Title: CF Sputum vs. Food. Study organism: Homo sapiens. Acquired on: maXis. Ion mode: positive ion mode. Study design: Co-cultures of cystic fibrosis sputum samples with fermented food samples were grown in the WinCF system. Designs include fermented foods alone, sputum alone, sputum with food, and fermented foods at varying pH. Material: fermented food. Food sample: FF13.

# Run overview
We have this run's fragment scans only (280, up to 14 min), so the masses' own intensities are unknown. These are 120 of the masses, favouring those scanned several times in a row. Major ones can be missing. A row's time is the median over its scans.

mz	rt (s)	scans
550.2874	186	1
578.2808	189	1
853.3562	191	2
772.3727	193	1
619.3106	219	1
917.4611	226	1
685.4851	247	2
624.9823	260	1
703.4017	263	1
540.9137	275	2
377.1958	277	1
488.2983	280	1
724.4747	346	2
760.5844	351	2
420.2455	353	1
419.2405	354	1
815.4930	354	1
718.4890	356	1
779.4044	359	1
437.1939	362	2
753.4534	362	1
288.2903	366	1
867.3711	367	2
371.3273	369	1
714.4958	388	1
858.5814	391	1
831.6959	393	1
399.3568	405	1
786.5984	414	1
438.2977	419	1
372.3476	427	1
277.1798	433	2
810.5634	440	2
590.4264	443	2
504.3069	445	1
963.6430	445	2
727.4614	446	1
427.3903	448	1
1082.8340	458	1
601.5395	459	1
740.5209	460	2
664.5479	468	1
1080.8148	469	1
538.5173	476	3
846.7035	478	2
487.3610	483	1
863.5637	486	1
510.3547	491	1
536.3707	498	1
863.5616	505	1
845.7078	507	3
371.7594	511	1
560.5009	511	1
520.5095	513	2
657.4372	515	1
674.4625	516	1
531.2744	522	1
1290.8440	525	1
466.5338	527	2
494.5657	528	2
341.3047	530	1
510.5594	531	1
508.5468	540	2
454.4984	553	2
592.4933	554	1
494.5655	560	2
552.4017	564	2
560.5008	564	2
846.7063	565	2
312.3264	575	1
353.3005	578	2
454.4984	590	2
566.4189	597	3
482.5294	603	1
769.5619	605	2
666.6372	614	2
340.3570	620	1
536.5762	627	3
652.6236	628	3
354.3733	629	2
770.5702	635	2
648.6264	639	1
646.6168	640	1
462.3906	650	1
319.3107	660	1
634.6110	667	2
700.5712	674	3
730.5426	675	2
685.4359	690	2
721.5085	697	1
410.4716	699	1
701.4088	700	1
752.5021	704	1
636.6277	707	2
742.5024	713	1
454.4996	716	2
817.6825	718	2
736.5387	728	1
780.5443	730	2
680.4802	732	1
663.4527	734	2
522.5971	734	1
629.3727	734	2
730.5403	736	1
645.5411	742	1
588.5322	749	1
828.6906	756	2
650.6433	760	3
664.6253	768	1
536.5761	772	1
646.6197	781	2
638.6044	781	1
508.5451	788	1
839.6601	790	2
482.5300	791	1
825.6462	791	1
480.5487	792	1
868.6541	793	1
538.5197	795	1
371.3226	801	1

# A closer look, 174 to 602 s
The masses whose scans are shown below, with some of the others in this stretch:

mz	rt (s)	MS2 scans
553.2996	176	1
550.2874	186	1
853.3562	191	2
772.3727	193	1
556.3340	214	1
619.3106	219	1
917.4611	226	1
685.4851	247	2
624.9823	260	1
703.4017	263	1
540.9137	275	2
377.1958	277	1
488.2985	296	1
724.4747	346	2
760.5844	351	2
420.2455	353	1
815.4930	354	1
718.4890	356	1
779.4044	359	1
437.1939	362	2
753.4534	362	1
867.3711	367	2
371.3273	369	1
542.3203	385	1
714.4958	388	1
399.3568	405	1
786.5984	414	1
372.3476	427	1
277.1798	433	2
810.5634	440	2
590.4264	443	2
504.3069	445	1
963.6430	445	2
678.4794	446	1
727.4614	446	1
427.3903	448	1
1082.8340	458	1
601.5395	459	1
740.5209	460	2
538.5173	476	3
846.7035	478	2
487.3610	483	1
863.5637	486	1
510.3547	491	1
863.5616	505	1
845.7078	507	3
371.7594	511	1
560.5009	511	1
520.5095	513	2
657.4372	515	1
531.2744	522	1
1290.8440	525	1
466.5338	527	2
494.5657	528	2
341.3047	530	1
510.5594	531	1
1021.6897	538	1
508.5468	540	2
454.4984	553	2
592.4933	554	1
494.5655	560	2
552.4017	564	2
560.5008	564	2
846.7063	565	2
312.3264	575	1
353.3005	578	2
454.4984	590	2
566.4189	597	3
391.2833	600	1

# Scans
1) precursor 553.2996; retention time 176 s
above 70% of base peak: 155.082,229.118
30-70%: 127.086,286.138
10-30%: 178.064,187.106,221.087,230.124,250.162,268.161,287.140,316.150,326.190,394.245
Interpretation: Best ion formula, uncertain: C30H41N4O6+. This spectrum alone may not be enough to confirm it.
Assigned peaks:
394.245: C21H34N2O5+•
326.190: C24H24N+
316.150: C13H22N3O6+
229.118: C10H17N2O4+
155.082: C7H11N2O2+
127.086: C6H11N2O+

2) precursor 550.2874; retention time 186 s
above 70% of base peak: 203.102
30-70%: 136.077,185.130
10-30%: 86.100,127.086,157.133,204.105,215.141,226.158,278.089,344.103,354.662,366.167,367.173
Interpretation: Best ion formula, uncertain: C26H40N5O8+.
Assigned peaks:
367.173: C17H25N3O6+•
366.167: C17H24N3O6+
344.103: C17H16N2O6+•
278.089: C11H12N5O4+
215.141: C13H17N3+•
185.130: C9H17N2O2+
157.133: C8H17N2O+
127.086: C6H11N2O+

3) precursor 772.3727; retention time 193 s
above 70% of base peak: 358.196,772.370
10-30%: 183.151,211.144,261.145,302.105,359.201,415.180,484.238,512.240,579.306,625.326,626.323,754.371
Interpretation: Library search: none. No confident formula.

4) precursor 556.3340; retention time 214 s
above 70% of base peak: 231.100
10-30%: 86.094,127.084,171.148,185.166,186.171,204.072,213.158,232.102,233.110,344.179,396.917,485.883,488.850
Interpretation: Best ion formula, uncertain: C26H46N5O8+.
Assigned peaks:
344.179: C10H26N5O8+
231.100: C12H13N3O2+•
186.171: C8H20N5+
185.166: C10H21N2O+
Candidates for C26H45N5O8 [M+H]+, with the chance of each:
0.10 CCC(C)C(N)C(=O)NC(C(=O)NC(CC(C)C)C(=O)N1CCCC1C(=O)NC(CC(=O)O)C(=O)O)C(C)C (in silico)
0.90 something else

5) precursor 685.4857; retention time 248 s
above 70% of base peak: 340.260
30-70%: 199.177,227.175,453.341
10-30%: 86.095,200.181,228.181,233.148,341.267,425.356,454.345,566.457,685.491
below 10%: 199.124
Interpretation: Best ion formula, uncertain: C34H65N6O8+.
Assigned peaks:
685.491: precursor
453.341: C19H45N6O6+
341.267: C16H33N6O2+
340.260: C18H34N3O3+
227.175: C12H23N2O2+

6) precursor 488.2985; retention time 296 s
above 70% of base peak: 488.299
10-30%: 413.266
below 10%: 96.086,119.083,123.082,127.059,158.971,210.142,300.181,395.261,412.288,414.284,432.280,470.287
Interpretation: [M+Na]+ of C26H43NO6; a weak lead is glycocholic acid, CC(CCC(=O)NCC(=O)O)C1CCC2C3C(O)CC4CC(O)CCC4(C)C3CC(O)C12C or something close to it.

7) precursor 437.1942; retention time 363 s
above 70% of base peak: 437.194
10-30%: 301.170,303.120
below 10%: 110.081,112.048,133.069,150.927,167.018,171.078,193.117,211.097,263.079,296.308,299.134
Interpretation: Best ion formula, uncertain: C24H30NaO6+. A better scan would help confirm this.

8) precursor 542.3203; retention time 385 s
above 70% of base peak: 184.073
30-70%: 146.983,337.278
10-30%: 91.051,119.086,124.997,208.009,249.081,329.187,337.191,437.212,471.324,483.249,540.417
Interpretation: Best ion formula, uncertain: C26H50NNaO7P+. Another ion of the same compound would help confirm this.
Assigned peaks:
483.249: C23H41NaO7P+ (loss of C3H9N)
471.324: C26H48O5P+ (loss of H2NNaO2)
337.278: C24H35N+•
337.191: C17H31NaO3P+
146.983: C2H5NaO4P+
119.086: C9H11+

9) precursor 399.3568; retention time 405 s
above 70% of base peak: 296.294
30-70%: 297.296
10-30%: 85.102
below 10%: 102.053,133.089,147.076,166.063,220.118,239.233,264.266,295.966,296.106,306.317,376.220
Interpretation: Ion C23H47N2O3+, likely [M+H]+ of C23H46N2O3; structure open. Class: Carboxylic acids and derivatives.
Assigned peaks:
306.317: C21H40N+ (loss of C2H7NO3)
296.294: C19H38NO+
147.076: C5H11N2O3+
85.102: C6H13+
Candidates for C23H46N2O3 [M+H]+, with the chance of each:
0.50 pendecamaine, CCCCCCCCCCCCCCCC(=O)NCCC[N+](C)(C)CC(=O)[O-]
0.50 something else

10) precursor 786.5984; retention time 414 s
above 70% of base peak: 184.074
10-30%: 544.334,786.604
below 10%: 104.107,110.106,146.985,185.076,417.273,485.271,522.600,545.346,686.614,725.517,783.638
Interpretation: Best ion formula, uncertain: C44H85NO8P+.
Assigned peaks:
786.604: precursor
522.600: C36H76N+
104.107: C5H14NO+

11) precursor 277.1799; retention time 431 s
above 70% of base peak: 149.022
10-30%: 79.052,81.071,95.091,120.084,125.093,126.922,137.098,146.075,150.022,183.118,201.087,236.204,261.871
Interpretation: Ion C17H25O3+, likely [M+H]+ of C17H24O3; structure open. Some main peaks are unassigned, so the spectrum may be mixed.

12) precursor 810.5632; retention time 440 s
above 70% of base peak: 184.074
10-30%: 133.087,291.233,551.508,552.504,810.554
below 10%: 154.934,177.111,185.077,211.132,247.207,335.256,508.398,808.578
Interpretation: Best ion formula, uncertain: C45H81NO9P+.
Assigned peaks:
551.508: C38H65NO+•
291.233: C19H31O2+
247.207: C17H27O+

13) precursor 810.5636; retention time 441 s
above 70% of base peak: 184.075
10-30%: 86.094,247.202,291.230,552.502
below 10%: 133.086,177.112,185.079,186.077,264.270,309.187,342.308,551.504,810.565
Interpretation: Ion C45H81NO9P+, likely [M+H]+ of C45H80NO9P; structure open. Class: Glycerophospholipids.
Assigned peaks:
810.565: precursor
552.502: C34H66NO4+
551.504: C35H67O4+
309.187: C21H25O2+
264.270: C18H34N+

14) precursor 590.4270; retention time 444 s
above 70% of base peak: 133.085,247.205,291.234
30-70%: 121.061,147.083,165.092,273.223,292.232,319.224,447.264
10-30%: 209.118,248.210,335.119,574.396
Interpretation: Ion formula C31H60NO9+; adduct and structure open. A better scan would help confirm this.

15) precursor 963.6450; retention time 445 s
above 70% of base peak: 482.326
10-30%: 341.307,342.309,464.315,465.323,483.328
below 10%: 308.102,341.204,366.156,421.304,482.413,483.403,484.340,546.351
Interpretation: Best ion formula, uncertain: C46H97N2O14P2+. A better scan would help confirm this.
Assigned peaks:
484.340: C23H51NO7P+
483.403: C29H55O5+
341.307: C21H41O3+
308.102: C8H24NO7P2+

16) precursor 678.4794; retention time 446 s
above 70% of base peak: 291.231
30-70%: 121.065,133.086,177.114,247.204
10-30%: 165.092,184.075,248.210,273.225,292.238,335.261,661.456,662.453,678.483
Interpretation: Ion formula C35H68NO11+; adduct and structure open.

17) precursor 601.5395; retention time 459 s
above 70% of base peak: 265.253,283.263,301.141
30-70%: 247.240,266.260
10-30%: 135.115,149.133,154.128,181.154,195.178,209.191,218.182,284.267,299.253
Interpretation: Best ion formula, uncertain: C36H73O6+. Another ion of the same compound would help confirm this.

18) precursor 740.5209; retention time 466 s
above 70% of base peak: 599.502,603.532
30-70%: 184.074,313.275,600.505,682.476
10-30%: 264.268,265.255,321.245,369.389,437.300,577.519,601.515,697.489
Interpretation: Ion formula C41H75NO8P+; adduct and structure open.

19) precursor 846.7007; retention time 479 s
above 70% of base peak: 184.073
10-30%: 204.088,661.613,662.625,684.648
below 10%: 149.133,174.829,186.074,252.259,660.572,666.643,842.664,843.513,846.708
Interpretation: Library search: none. No confident formula. Losses from the precursor: C6H10O5 to 684.648. Low-mass fragments fit 149.133 C11H17+.

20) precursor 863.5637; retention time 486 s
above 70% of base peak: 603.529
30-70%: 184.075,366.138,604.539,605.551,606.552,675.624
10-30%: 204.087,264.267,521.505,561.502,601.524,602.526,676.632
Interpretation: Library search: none. No confident formula.

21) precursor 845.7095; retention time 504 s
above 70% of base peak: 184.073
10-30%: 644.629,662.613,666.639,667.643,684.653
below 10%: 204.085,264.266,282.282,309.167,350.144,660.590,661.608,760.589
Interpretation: Best ion formula, uncertain: C48H98N2O7P+.
Assigned peaks:
667.643: C46H83O2+
666.639: C42H84NO4+
644.629: C47H80+•

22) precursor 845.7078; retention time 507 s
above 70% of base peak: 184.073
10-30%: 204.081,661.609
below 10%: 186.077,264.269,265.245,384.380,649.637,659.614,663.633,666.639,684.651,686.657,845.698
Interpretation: Best ion formula, uncertain: C48H98N2O7P+. A better scan would help confirm this.
Assigned peaks:
686.657: C42H89NO3P+
666.639: C42H84NO4+
659.614: C40H84O4P+
264.269: C18H34N+
204.081: C15H10N+

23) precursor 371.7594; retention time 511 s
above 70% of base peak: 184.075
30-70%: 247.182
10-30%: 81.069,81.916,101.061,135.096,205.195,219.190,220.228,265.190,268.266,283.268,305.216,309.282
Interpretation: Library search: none. No confident formula.

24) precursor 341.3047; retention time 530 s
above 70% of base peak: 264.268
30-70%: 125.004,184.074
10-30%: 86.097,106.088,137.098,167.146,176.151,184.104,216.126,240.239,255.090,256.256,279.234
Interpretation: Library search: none. No confident formula. Low-mass fragments fit 86.097 C5H12N+.

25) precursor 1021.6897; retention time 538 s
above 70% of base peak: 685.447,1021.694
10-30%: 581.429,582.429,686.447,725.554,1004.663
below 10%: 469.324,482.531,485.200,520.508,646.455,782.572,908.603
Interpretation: [M+H]+ of C52H92N8O12; a weak lead is CCCCCCCCCCCC1CC(=O)NC(CCC(N)=O)C(=O)NC(CC(C)C)C(=O)NC(CC(C)C)C(=O)NC(C(C)C)C(=O)NC(CC(=O)O)C(=O)NC(CC(C)C)C(=O)NC(C(C)CC)C(=O)O1 or something close to it. Class: Peptidomimetics.
Assigned peaks:
1021.694: precursor
1004.663: C52H90N7O12+ (loss of NH3)
908.603: C50H80N6O9+•
582.429: C35H56N3O4+
482.531: C32H68NO+

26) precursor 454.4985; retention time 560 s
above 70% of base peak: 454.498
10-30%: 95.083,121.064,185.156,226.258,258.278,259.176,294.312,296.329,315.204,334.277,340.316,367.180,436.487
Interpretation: Best ion formula, uncertain: C30H64NO+. Some main peaks are unassigned, so the spectrum may be mixed.

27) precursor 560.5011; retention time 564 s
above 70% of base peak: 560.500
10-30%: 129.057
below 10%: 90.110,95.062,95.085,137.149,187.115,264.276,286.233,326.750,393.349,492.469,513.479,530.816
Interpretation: Ion formula C34H67NNaO3+; adduct and structure open. Another ion of the same compound would help confirm this.

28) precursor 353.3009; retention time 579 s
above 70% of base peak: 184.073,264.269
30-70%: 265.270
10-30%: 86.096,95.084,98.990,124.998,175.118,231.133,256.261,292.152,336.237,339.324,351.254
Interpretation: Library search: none. No confident formula. Low-mass fragments fit 86.096 C5H12N+.

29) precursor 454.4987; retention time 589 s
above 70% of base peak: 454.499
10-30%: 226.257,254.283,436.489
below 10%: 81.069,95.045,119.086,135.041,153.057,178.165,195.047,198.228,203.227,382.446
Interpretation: Best ion formula, uncertain: C30H64NO+.

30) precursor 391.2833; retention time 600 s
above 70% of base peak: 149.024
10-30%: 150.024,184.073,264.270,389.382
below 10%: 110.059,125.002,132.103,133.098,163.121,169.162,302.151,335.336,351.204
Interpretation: Best ion formula, uncertain: C24H39O4+. Class: Benzene and substituted derivatives. A better scan would help confirm this.
Assigned peaks:
149.024: C8H5O3+

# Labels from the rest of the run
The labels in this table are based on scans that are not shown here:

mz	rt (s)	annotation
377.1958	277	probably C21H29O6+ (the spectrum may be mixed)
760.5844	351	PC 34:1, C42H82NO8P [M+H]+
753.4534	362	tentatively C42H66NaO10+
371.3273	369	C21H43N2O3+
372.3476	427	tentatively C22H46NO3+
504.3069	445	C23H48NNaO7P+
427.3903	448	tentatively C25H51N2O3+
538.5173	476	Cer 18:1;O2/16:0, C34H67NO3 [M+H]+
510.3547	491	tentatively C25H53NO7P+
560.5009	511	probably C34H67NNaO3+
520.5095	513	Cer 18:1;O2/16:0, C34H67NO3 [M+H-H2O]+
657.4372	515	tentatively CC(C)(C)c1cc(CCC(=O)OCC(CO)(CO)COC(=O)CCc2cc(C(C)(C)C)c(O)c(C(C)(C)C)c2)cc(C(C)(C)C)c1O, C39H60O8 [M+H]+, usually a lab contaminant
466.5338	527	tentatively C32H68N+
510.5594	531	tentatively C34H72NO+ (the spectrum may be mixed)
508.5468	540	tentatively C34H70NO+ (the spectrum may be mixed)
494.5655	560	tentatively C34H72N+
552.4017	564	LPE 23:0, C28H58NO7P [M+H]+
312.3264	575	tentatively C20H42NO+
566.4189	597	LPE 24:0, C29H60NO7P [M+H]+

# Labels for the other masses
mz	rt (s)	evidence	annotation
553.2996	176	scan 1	tentatively C30H41N4O6+
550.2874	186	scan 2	tentatively C26H40N5O8+
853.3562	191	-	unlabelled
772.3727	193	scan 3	unlabelled
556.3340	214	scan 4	tentatively C26H46N5O8+
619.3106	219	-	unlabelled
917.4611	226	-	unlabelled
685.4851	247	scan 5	tentatively C34H65N6O8+
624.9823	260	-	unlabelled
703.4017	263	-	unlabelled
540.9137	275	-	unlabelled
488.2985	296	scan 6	tentatively glycocholic acid or an isomer, C26H43NO6 [M+Na]+
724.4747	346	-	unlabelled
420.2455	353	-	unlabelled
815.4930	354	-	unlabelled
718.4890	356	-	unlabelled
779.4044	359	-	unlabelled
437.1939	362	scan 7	tentatively C24H30NaO6+
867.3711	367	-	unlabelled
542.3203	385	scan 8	tentatively C26H50NNaO7P+
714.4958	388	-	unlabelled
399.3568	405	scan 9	probably C23H46N2O3 [M+H]+
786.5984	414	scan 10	tentatively C44H85NO8P+
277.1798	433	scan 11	probably C17H24O3 [M+H]+ (the spectrum may be mixed)
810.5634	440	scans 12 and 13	probably C45H80NO9P [M+H]+
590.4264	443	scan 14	probably C31H60NO9+
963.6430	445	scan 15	tentatively C46H97N2O14P2+
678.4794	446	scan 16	probably C35H68NO11+
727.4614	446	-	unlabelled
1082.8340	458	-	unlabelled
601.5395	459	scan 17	tentatively C36H73O6+
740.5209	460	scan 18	probably C41H75NO8P+
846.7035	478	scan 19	unlabelled
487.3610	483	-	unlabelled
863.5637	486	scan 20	unlabelled
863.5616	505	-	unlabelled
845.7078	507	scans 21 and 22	tentatively C48H98N2O7P+
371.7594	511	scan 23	unlabelled
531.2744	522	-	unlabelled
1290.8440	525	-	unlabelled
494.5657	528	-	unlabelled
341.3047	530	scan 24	unlabelled
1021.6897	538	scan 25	tentatively CCCCCCCCCCCC1CC(=O)NC(CCC(N)=O)C(=O)NC(CC(C)C)C(=O)NC(CC(C)C)C(=O)NC(C(C)C)C(=O)NC(CC(=O)O)C(=O)NC(CC(C)C)C(=O)NC(C(C)CC)C(=O)O1 or an isomer, C52H92N8O12 [M+H]+
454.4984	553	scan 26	tentatively C30H64NO+ (the spectrum may be mixed)
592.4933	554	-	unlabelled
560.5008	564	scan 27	probably C34H67NNaO3+
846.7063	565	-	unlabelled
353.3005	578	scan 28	unlabelled
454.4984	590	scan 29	tentatively C30H64NO+
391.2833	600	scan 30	tentatively C24H39O4+